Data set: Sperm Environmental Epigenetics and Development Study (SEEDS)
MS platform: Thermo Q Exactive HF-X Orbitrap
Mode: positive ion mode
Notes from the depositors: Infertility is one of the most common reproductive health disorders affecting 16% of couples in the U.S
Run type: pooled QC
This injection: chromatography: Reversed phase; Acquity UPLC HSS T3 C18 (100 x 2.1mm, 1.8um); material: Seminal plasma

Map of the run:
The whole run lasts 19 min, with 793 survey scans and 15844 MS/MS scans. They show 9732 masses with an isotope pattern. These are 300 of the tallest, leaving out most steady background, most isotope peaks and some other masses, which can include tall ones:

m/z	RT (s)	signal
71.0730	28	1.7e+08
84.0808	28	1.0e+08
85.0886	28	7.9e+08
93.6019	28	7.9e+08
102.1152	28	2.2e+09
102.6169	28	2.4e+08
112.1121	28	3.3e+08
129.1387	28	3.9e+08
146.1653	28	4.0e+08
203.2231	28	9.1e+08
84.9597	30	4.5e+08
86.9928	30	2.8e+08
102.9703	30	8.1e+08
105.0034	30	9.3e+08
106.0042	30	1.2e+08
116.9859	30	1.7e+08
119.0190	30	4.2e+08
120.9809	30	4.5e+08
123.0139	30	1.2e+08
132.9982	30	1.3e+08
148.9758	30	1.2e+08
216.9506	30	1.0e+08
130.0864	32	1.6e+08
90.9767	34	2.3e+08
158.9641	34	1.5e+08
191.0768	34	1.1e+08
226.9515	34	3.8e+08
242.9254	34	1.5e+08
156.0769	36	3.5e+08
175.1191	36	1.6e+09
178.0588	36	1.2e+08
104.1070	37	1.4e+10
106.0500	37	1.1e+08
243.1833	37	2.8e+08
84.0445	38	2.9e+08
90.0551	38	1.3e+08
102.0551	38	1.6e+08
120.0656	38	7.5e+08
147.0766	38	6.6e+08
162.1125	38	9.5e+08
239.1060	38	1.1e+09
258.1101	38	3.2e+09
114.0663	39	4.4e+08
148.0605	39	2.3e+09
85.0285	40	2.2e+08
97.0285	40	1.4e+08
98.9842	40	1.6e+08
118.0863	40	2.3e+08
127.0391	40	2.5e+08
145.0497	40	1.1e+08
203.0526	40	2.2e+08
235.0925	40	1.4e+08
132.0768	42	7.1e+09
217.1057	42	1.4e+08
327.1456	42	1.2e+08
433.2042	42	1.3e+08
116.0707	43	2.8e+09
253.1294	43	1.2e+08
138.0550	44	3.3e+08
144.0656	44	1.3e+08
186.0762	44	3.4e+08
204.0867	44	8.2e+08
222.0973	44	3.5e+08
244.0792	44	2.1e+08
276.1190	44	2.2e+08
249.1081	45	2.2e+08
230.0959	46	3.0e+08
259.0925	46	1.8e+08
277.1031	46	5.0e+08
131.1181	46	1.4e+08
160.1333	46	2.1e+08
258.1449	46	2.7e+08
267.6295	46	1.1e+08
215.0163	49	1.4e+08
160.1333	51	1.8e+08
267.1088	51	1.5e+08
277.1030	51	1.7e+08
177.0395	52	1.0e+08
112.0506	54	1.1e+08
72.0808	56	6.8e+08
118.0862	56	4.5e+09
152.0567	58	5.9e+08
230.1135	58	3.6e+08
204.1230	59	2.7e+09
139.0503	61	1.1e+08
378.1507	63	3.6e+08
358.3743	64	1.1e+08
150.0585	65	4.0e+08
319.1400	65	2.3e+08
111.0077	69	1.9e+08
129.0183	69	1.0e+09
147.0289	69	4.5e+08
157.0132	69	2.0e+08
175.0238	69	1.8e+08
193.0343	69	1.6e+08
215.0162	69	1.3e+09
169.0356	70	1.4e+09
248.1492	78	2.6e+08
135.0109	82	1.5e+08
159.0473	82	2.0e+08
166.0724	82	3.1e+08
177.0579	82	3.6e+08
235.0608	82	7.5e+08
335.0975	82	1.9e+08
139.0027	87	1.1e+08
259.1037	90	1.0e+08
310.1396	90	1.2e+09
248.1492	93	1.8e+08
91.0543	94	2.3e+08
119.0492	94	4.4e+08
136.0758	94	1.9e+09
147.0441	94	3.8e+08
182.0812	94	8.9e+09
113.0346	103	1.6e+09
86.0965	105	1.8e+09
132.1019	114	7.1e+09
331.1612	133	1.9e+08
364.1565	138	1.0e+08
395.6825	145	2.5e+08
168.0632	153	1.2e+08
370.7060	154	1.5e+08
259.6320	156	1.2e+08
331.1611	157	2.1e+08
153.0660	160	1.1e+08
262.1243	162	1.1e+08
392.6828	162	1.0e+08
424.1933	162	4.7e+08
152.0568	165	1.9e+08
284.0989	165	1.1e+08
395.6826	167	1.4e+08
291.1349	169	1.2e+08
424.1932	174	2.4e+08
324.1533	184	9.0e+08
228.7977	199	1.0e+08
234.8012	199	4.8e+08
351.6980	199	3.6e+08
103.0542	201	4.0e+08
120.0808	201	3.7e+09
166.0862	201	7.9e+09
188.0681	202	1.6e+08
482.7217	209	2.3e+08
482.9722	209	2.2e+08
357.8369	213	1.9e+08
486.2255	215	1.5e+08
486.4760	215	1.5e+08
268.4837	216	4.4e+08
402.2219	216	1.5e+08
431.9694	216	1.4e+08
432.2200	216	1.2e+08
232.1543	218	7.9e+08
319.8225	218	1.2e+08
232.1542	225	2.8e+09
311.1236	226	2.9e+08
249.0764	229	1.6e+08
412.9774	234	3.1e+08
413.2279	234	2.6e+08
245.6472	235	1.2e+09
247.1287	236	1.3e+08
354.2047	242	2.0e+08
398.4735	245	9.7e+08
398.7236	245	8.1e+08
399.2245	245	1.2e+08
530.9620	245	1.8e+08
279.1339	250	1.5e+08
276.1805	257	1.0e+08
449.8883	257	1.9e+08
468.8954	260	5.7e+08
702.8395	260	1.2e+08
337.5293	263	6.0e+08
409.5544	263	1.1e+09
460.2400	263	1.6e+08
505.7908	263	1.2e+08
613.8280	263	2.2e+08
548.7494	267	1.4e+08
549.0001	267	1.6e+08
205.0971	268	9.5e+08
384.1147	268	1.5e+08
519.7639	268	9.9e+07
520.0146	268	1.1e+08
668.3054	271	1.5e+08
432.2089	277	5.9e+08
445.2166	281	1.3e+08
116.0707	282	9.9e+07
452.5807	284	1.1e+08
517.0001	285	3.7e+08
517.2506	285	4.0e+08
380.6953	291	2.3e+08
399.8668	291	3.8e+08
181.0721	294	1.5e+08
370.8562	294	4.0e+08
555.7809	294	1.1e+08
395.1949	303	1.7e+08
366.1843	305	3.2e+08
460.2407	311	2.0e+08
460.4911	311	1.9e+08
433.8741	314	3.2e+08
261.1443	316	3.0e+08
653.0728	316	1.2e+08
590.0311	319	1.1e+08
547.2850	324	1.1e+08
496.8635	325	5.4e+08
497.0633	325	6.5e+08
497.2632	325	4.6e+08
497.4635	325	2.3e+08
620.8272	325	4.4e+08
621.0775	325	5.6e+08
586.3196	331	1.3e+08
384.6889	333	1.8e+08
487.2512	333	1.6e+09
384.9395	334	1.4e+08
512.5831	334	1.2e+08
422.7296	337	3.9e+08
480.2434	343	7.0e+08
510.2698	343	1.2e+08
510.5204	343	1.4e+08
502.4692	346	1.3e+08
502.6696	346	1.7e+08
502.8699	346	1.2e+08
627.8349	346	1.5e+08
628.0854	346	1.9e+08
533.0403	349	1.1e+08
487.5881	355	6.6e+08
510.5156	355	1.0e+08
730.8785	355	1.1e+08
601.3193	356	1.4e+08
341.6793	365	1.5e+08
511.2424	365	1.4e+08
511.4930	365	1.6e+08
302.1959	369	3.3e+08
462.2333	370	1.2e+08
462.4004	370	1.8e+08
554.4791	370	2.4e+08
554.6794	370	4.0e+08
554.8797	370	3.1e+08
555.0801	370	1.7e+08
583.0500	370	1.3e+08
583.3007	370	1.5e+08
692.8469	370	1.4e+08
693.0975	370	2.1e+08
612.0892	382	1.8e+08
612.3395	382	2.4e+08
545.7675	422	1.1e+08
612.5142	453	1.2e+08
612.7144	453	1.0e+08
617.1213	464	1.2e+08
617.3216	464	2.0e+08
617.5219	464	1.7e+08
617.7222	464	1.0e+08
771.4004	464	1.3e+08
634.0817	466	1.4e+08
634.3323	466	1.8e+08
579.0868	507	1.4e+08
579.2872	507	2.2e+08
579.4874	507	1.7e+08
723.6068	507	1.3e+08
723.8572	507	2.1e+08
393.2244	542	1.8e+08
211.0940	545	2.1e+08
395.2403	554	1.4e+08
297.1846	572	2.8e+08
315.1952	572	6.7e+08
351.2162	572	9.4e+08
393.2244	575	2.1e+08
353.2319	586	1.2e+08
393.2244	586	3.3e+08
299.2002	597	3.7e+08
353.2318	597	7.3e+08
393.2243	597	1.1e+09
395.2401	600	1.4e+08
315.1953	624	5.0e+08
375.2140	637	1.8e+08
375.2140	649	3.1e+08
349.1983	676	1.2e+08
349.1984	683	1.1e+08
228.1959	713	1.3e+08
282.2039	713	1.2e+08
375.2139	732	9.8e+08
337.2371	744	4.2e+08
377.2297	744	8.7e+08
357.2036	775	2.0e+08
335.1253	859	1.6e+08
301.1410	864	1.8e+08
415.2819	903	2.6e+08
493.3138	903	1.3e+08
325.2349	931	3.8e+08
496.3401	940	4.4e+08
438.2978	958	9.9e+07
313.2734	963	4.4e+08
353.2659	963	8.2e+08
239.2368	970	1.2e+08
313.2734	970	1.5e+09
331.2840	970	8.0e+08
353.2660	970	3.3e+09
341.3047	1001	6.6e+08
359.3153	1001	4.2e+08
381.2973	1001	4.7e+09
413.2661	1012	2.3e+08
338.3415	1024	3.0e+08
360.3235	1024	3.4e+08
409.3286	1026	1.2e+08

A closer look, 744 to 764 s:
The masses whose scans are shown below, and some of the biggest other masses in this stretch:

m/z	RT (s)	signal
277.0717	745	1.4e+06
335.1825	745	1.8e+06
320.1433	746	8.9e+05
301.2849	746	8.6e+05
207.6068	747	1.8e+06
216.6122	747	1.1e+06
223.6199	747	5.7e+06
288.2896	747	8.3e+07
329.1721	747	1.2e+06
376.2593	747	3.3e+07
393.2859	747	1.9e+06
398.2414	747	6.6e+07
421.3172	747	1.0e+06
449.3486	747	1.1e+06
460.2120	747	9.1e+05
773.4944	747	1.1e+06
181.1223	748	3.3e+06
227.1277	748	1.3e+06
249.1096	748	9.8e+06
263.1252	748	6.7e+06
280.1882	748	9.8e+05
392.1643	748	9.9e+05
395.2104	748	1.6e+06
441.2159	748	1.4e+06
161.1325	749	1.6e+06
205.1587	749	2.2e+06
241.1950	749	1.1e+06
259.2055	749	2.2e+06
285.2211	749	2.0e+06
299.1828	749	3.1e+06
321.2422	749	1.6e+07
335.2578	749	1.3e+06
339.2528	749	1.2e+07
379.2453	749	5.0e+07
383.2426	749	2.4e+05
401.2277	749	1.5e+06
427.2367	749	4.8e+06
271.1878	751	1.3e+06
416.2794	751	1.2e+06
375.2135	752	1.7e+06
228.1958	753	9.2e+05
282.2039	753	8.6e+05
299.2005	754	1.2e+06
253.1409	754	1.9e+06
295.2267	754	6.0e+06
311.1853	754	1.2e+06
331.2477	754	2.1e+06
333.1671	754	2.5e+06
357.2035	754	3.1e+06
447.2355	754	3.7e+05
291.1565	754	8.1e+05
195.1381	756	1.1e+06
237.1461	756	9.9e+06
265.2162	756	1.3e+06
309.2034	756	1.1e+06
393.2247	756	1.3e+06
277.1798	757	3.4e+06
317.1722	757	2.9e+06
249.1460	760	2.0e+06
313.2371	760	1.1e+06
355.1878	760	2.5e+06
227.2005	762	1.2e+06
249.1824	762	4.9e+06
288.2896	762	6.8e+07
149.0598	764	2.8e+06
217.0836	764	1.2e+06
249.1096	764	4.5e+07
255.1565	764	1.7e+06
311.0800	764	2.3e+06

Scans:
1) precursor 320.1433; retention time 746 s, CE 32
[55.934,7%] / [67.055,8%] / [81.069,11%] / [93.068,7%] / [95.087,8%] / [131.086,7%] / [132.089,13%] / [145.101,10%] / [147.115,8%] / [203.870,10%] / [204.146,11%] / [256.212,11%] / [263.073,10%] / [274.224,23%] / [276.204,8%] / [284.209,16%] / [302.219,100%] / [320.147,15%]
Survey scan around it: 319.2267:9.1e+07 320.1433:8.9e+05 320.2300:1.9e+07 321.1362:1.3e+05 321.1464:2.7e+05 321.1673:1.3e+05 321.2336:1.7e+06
Fragments with one fitting formula: 145.101 C11H13+, 131.086 C10H11+, 67.055 C5H7+. The spectrum may be mixed.

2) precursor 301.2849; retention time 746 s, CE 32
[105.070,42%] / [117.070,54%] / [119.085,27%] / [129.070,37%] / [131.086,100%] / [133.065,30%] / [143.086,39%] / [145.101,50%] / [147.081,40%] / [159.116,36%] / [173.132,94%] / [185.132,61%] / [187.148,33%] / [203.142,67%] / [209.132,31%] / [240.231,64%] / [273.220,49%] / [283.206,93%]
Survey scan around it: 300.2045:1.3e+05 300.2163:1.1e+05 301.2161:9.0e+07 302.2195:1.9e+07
Best ion formula, uncertain: C17H37N2O2+. The spectrum may be mixed.

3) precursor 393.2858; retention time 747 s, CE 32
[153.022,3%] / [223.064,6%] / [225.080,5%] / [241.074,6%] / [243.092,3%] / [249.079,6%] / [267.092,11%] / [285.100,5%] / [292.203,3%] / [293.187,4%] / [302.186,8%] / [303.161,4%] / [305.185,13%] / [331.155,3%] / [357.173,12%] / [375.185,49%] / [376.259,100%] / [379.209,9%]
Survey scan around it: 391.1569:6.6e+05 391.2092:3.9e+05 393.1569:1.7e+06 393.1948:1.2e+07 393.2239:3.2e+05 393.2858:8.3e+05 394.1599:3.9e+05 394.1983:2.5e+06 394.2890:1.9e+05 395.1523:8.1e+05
[M+NH4]+ of C21H33N3O3; best candidate, uncertain: CC(C)(C)C(=O)Nc1cc(NC(=O)C(C)(C)C)cc(NC(=O)C(C)(C)C)c1. Class: Benzene and substituted derivatives. This scan alone may not settle the call. The spectrum may be mixed.
Possible structures for C21H33N3O3 [M+NH4]+ (probability): CC(C)(C)C(=O)Nc1cc(NC(=O)C(C)(C)C)cc(NC(=O)C(C)(C)C)c1 0.61; N-[3,5-bis(2-methylbutanoylamino)phenyl]-2-methylbutanamide, CCC(C)C(=O)Nc1cc(NC(=O)C(C)CC)cc(NC(=O)C(C)CC)c1 0.04; not listed 0.35
Peak formulas, by exact mass: 293.187 C16H25N2O3+ (C5H12N2 lost); 376.259 C21H34N3O3+ (NH3 lost)

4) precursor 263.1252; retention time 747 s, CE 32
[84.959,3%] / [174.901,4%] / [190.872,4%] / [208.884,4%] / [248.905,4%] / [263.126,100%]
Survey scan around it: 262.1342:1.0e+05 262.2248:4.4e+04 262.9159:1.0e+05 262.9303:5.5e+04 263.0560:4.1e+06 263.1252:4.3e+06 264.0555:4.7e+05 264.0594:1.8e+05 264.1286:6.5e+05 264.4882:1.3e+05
Likely inorganic or metal-containing ion. The spectrum may be mixed.

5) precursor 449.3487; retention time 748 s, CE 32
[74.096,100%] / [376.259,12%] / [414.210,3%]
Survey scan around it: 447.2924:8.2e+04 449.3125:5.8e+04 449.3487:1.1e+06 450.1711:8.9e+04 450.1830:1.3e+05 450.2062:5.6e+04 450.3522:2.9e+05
Formula candidates: C25H45N4O3+ 0.78. Top candidate: [M+H]+ of C25H44N4O3. Assuming C25H45N4O3+: peaks explained: 376.259 C21H34N3O3+, 74.096 C4H12N+.

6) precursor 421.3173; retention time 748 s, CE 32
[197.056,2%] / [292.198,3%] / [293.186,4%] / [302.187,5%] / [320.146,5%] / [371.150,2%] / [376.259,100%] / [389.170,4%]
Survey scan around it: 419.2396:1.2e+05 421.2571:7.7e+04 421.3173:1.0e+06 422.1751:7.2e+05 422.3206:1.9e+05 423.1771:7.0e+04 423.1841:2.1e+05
Formula candidates: C23H41N4O3+ 0.39. Neutral losses: C2H7N to 376.259.

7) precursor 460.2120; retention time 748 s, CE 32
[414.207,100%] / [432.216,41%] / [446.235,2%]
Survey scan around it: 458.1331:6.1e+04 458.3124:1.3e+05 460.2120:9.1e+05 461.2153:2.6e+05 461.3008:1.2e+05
C28H30NO5+ fits the precursor's mass; [M+H]+ of C28H29NO5. Structure not assigned.
Peak formulas, by exact mass: 414.207 C27H28NO3+ (CH2O2 lost); 432.216 C27H30NO4+ (CO lost)

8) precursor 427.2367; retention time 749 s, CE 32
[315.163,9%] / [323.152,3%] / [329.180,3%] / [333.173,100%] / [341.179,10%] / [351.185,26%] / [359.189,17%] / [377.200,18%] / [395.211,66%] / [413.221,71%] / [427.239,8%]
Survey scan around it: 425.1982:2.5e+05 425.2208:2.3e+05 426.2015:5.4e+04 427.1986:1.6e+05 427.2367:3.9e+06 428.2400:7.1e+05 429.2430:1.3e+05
Formula candidates: C19H41O6P2+ 0.69. Top candidate: [M+H]+ of C19H40O6P2. Assuming C19H41O6P2+: assigned ions: 413.221 C18H39O6P2+, 395.211 C18H37O5P2+, 377.200 C18H35O4P2+, 359.189 C18H33O3P2+, 351.185 C16H33O4P2+, 333.173 C16H31O3P2+. Neutral losses: CH4O to 395.211.

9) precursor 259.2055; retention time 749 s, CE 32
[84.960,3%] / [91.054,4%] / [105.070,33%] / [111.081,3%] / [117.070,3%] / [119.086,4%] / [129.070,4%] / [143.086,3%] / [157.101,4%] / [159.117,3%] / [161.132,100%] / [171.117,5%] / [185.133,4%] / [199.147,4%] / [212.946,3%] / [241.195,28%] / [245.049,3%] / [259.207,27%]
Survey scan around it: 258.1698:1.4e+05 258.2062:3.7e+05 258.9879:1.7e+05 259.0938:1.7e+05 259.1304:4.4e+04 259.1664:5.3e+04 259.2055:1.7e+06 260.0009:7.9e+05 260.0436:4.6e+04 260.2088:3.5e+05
Composition C18H27O+; not identified further.
Peak formulas, by exact mass: 105.070 C8H9+ (C10H18O lost); 129.070 C10H9+ (C8H18O lost); 161.132 C12H17+ (C6H10O lost); 171.117 C13H15+ (C5H12O lost); 185.133 C14H17+ (C4H10O lost); 241.195 C18H25+ (H2O lost); 259.207 C18H27O+ (precursor)

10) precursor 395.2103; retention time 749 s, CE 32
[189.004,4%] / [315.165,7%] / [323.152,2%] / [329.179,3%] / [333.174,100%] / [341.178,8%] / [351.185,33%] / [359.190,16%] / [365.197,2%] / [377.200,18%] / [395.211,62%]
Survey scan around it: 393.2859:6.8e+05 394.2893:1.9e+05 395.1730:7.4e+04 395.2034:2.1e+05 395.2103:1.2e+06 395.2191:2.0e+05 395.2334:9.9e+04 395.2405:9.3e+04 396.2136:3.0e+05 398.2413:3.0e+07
Neutral losses: H2O to 377.200, 2 H2O to 359.190.

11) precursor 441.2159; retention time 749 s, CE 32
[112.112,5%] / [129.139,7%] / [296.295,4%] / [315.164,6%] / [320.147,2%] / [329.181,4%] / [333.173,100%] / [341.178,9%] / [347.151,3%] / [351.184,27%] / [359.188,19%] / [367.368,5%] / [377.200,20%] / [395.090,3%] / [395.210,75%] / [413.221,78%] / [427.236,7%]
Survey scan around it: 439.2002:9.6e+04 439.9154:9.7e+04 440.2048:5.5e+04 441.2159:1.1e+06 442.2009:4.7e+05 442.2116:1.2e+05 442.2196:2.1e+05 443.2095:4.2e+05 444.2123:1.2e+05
Formula candidates: C22H34ClN2O5+ 0.19. Neutral losses: CO to 413.221, CH2O2 to 395.210, CH2O2 + H2O to 377.200. Fragments with one fitting formula: 129.139 C7H17N2+.

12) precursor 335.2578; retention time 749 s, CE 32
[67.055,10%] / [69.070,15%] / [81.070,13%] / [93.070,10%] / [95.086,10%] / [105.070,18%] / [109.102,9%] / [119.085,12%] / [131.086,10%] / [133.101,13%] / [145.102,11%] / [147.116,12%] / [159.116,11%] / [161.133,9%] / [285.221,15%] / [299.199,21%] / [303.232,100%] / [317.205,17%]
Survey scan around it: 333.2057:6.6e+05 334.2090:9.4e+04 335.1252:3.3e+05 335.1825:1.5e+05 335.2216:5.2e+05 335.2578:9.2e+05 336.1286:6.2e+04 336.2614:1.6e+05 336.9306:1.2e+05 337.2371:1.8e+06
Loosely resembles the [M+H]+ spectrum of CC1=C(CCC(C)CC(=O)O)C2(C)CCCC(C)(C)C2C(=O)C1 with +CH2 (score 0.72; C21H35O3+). Formula candidates: C21H35O3+ 0.82. Assuming C21H35O3+: assigned ions: 303.232 C20H31O2+, 285.221 C20H29O+, 161.133 C12H17+, 159.116 C12H15+, 147.116 C11H15+, 145.102 C11H13+, 133.101 C10H13+, 131.086 C10H11+, 119.085 C9H11+, 109.102 C8H13+, 105.070 C8H9+, 95.086 C7H11+, 93.070 C7H9+, 81.070 C6H9+, 69.070 C5H9+, 67.055 C5H7+. Neutral losses: CH4O to 303.232. The spectrum may be mixed.

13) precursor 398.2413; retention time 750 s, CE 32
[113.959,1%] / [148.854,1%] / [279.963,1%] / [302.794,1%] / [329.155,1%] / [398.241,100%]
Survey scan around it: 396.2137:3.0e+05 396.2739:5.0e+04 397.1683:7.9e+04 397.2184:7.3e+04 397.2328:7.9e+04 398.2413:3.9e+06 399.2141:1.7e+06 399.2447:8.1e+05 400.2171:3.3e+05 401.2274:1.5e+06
Appears at about the same time as scan 3, and the two masses fit one molecule, C21H33N3O3, as [M+NH4]+ there and [M+Na]+ here. The ion is then C21H33N3NaO3+.

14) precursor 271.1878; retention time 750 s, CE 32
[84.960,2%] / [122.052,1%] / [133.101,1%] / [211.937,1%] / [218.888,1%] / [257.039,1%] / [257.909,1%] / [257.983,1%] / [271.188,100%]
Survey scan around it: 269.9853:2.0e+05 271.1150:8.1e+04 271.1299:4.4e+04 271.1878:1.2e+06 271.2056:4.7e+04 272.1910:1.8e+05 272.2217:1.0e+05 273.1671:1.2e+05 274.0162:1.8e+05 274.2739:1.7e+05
Best ion formula, uncertain: C19H25O+. The selected precursor is its M+2 isotope peak.

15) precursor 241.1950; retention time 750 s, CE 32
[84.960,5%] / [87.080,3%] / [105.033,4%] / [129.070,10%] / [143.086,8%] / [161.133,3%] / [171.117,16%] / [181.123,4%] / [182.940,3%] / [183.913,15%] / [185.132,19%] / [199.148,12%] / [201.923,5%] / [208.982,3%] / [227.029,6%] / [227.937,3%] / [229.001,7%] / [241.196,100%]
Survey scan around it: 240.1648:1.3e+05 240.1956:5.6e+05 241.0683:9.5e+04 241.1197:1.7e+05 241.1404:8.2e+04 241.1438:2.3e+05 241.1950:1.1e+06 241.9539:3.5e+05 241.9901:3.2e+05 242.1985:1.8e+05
Elutes with scan 9, whose fragments include this mass, so it may be a piece broken off in the ion source. Without that clue: Best ion formula, uncertain: C18H25+.
Peak formulas, by exact mass: 129.070 C10H9+ (C8H16 lost); 143.086 C11H11+ (C7H14 lost); 161.133 C12H17+ (C6H8 lost); 171.117 C13H15+ (C5H10 lost); 185.132 C14H17+ (C4H8 lost); 199.148 C15H19+ (C3H6 lost); 241.196 C18H25+ (precursor)

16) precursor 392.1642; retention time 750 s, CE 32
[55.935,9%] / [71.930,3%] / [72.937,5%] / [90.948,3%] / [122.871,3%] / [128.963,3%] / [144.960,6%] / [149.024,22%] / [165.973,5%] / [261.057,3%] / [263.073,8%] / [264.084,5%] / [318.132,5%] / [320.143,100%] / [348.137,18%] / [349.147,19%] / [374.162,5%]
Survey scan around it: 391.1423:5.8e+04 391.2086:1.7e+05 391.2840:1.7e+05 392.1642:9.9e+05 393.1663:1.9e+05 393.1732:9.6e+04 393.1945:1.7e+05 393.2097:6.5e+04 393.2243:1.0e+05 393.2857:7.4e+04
Formula candidates: C19H26N3O4S+ 0.31.

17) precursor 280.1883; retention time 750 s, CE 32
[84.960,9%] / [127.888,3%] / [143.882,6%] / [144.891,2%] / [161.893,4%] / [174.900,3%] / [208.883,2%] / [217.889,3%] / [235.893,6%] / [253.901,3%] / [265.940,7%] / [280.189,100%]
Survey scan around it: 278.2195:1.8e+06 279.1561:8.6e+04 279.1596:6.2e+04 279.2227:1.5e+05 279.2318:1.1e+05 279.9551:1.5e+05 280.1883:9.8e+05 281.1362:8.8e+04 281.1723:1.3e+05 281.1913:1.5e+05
Likely inorganic or metal-containing ion.

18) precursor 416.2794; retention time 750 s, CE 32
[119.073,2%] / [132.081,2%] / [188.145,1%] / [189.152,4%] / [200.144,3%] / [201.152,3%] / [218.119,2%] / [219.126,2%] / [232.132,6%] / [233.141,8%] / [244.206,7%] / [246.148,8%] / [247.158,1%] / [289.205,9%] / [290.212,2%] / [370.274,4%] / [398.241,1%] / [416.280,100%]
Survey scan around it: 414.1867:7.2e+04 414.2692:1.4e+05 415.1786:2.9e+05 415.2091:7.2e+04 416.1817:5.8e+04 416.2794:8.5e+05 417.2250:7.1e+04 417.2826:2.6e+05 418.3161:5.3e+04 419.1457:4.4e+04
Composition C25H38NO4+; not identified further.
Peak formulas, by exact mass: 119.073 C8H9N+•; 132.081 C9H10N+; 189.152 C13H19N+•; 200.144 C14H18N+; 201.152 C14H19N+•; 218.119 C13H16NO2+ (C12H22O2 lost); 219.126 C13H17NO2+•; 233.141 C14H19NO2+•; 244.206 C17H26N+ (C8H12O4 lost); 289.205 C18H27NO2+•; 290.212 C18H28NO2+ (C7H10O2 lost); 370.274 C24H36NO2+ (CH2O2 lost); 416.280 C25H38NO4+ (precursor)

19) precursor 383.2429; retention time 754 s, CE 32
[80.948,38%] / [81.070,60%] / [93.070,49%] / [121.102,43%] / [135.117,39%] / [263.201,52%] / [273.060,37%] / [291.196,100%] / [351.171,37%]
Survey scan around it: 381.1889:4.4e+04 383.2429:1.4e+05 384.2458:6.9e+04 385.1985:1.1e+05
Best ion formula, uncertain: C21H35O6+.
Possible structures for C21H34O6 [M+H]+ (probability): CC(=O)OCC(C)C1CCC2(C)CCC3(OCCO3)C(C)C2C1OC(C)=O 0.12; not listed 0.88
Peak formulas, by exact mass: 81.070 C6H9+; 93.070 C7H9+; 121.102 C9H13+; 135.117 C10H15+; 263.201 C17H27O2+ (C4H8O4 lost); 291.196 C18H27O3+ (C3H8O3 lost)

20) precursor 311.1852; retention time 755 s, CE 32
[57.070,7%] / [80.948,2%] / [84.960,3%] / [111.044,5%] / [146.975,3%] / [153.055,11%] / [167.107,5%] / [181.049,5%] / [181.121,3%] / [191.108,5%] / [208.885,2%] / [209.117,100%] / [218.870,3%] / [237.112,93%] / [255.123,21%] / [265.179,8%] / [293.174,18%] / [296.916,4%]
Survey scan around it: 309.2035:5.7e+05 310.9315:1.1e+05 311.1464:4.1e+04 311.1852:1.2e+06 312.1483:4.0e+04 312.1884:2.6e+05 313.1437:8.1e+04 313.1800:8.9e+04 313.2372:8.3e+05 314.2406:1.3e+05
Ion C17H27O5+, likely [M+H]+ of C17H26O5; structure open.
Peak formulas, by exact mass: 57.070 C4H9+; 111.044 C6H7O2+; 153.055 C8H9O3+ (C9H18O2 lost); 167.107 C10H15O2+ (C7H12O3 lost); 181.049 C9H9O4+ (C8H18O lost); 209.117 C12H17O3+ (C5H10O2 lost); 237.112 C13H17O4+ (C4H10O lost); 255.123 C13H19O5+ (C4H8 lost); 265.179 C16H25O3+ (CH2O2 lost); 293.174 C17H25O4+ (H2O lost)

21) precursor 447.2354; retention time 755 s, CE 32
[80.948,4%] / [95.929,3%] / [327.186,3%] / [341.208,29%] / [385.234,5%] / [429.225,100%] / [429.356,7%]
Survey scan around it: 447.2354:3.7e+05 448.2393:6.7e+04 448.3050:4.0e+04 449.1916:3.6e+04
Ion C23H36NaO7+, likely [M+Na]+ of C23H36O7; structure open.
Peak formulas, by exact mass: 341.208 C20H30NaO3+ (C3H6O4 lost); 385.234 C22H34NaO4+ (CH2O3 lost); 429.225 C23H34NaO6+ (H2O lost)

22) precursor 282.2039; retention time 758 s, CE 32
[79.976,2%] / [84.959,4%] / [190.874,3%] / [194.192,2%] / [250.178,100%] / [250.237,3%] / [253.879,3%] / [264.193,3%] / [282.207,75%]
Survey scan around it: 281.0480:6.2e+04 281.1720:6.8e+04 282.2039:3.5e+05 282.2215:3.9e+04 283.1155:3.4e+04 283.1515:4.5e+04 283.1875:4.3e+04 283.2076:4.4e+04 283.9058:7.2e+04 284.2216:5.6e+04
Neutral losses: CH4O to 250.178.

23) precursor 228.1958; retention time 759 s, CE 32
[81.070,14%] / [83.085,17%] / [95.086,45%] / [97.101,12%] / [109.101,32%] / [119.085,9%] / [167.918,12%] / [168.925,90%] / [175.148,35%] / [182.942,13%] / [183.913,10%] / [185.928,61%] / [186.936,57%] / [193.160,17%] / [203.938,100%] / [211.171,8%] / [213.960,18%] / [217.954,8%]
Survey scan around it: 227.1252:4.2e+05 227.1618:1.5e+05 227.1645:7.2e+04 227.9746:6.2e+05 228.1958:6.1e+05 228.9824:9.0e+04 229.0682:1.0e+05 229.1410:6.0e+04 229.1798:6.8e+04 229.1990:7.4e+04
Best ion formula, uncertain: C13H26NO2+. This spectrum alone may not be enough to confirm it. Much of the strong signal is not assigned to this ion. The spectrum may be mixed.

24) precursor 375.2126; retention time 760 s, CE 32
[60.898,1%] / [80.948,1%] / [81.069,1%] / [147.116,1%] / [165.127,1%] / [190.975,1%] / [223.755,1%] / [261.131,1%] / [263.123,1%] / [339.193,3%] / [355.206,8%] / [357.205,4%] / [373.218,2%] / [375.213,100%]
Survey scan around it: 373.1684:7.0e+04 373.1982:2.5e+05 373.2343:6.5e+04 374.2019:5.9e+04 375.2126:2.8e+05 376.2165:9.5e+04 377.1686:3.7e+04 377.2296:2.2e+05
Best ion formula, uncertain: C20H32NaO5+. This scan alone may not settle the call.

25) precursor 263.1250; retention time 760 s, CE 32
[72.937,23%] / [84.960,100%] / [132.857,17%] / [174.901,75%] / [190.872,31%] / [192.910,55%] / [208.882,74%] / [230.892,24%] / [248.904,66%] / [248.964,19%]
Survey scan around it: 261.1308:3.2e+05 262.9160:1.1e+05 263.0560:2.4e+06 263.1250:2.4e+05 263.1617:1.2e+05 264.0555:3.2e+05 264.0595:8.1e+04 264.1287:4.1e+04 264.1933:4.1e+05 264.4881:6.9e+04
Likely inorganic or metal-containing ion. The spectrum may be mixed.

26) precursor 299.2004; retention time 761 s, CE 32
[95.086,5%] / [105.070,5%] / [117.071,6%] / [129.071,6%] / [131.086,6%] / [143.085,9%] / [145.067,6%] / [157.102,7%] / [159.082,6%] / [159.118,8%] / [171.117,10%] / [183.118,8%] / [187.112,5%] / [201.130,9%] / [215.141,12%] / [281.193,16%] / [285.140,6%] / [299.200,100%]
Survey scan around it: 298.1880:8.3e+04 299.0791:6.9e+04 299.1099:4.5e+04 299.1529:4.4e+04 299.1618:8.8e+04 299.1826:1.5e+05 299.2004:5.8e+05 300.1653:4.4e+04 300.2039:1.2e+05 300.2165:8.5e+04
Composition C20H27O2+; not identified further. This scan alone may not settle the call.

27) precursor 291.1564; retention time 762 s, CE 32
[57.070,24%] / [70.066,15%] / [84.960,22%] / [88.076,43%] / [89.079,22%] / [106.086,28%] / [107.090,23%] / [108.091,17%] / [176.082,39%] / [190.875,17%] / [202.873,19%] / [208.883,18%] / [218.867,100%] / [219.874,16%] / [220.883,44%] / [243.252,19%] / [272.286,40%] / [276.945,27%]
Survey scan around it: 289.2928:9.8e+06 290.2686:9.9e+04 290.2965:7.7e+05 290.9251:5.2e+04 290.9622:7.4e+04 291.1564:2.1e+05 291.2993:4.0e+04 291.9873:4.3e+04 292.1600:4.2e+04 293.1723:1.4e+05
Likely inorganic or metal-containing ion. This scan alone may not settle the call.

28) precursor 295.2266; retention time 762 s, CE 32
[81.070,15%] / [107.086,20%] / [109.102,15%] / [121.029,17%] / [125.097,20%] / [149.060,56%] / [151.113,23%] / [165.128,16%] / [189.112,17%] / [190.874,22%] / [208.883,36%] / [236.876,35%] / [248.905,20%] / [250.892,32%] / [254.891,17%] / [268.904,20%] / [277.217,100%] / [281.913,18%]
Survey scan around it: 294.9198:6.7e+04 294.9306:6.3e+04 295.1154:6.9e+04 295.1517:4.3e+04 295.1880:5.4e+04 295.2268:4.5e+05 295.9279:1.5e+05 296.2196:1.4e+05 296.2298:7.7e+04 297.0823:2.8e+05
Neutral losses: H2O to 277.217. Fragments with one fitting formula: 165.128 C11H17O+, 109.102 C8H13+, 81.070 C6H9+.

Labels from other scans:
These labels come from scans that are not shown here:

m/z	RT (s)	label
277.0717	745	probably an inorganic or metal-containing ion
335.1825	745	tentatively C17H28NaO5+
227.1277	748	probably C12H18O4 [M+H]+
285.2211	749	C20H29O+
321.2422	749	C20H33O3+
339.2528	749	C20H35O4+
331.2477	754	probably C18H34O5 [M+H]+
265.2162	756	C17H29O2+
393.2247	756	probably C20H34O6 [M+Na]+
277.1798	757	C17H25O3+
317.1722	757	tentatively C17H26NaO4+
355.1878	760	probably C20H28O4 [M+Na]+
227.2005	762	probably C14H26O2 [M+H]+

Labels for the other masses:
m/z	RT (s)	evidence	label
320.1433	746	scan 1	unknown
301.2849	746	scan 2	tentatively C17H37N2O2+ (the spectrum may be mixed)
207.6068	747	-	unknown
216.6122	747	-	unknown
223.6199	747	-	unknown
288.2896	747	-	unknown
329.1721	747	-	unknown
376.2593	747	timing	probably [M+H]+ of the molecule that gives 393.2859 (C21H33N3O3), usually a lab contaminant
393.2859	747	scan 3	tentatively CC(C)(C)C(=O)Nc1cc(NC(=O)C(C)(C)C)cc(NC(=O)C(C)(C)C)c1, C21H33N3O3 [M+NH4]+ (the spectrum may be mixed), usually a lab contaminant
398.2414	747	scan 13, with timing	probably [M+Na]+ of the molecule that gives 393.2859 (C21H33N3O3), usually a lab contaminant
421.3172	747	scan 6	unknown
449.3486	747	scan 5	unknown
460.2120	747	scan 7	probably C28H29NO5 [M+H]+
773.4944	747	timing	probably [2M+Na]+ of the molecule that gives 393.2859 (C21H33N3O3), usually a lab contaminant
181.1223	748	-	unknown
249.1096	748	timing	probably [M+Na]+ of the molecule that gives 227.1277 (C12H18O4)
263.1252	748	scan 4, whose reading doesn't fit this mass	unknown
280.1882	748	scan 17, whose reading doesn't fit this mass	unknown
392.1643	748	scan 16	unknown
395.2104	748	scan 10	unknown
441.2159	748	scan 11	unknown
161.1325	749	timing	probably an in-source fragment of the molecule that gives 259.2055 (C18H27O+)
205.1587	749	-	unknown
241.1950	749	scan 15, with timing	C18H25+, probably an in-source fragment of the molecule that gives 259.2055 (C18H27O+)
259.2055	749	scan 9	C18H27O+
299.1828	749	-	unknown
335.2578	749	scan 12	unknown
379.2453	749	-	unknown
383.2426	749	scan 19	tentatively C21H35O6+
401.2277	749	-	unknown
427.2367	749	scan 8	unknown
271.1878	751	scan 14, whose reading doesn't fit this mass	unknown
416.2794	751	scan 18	C25H38NO4+
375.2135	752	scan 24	tentatively C20H32NaO5+
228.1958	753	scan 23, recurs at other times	tentatively C13H26NO2+ (the spectrum may be mixed) (perhaps background, or a peak's tail)
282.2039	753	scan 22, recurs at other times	unknown (perhaps background, or a peak's tail)
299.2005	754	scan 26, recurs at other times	probably C20H27O2+ (perhaps background, or a peak's tail)
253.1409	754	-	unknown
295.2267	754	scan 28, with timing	probably [M+H-2H2O]+ of the molecule that gives 331.2477 (C18H34O5)
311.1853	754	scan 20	probably C17H26O5 [M+H]+
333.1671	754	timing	probably [M+Na]+ of the molecule that gives 311.1853 (C17H26O5)
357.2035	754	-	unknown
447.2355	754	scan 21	probably C23H36O7 [M+Na]+
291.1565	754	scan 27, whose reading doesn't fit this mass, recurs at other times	unknown (perhaps background, or a peak's tail)
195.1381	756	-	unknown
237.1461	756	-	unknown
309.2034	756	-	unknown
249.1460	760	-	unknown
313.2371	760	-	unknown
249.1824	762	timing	probably [M+Na]+ of the molecule that gives 227.2005 (C14H26O2)
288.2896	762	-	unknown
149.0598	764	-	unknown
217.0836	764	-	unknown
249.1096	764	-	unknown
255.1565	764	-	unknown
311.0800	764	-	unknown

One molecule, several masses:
- At 747 s, 4 masses probably come from one molecule, tentatively CC(C)(C)C(=O)Nc1cc(NC(=O)C(C)(C)C)cc(NC(=O)C(C)(C)C)c1 (C21H33N3O3), usually a lab contaminant: 393.2859 [M+NH4]+, 376.2593 [M+H]+, 398.2414 [M+Na]+ and 773.4944 [2M+Na]+.
- At 748 s, 2 masses probably come from one molecule, C12H18O4: 227.1277 [M+H]+ and 249.1096 [M+Na]+.
- At 754 s, 2 masses probably come from one molecule, C17H26O5: 311.1853 [M+H]+ and 333.1671 [M+Na]+.
- At 754 s, 2 masses probably come from one molecule, C18H34O5: 331.2477 [M+H]+ and 295.2267 [M+H-2H2O]+.
- At 762 s, 2 masses probably come from one molecule, C14H26O2: 227.2005 [M+H]+ and 249.1824 [M+Na]+.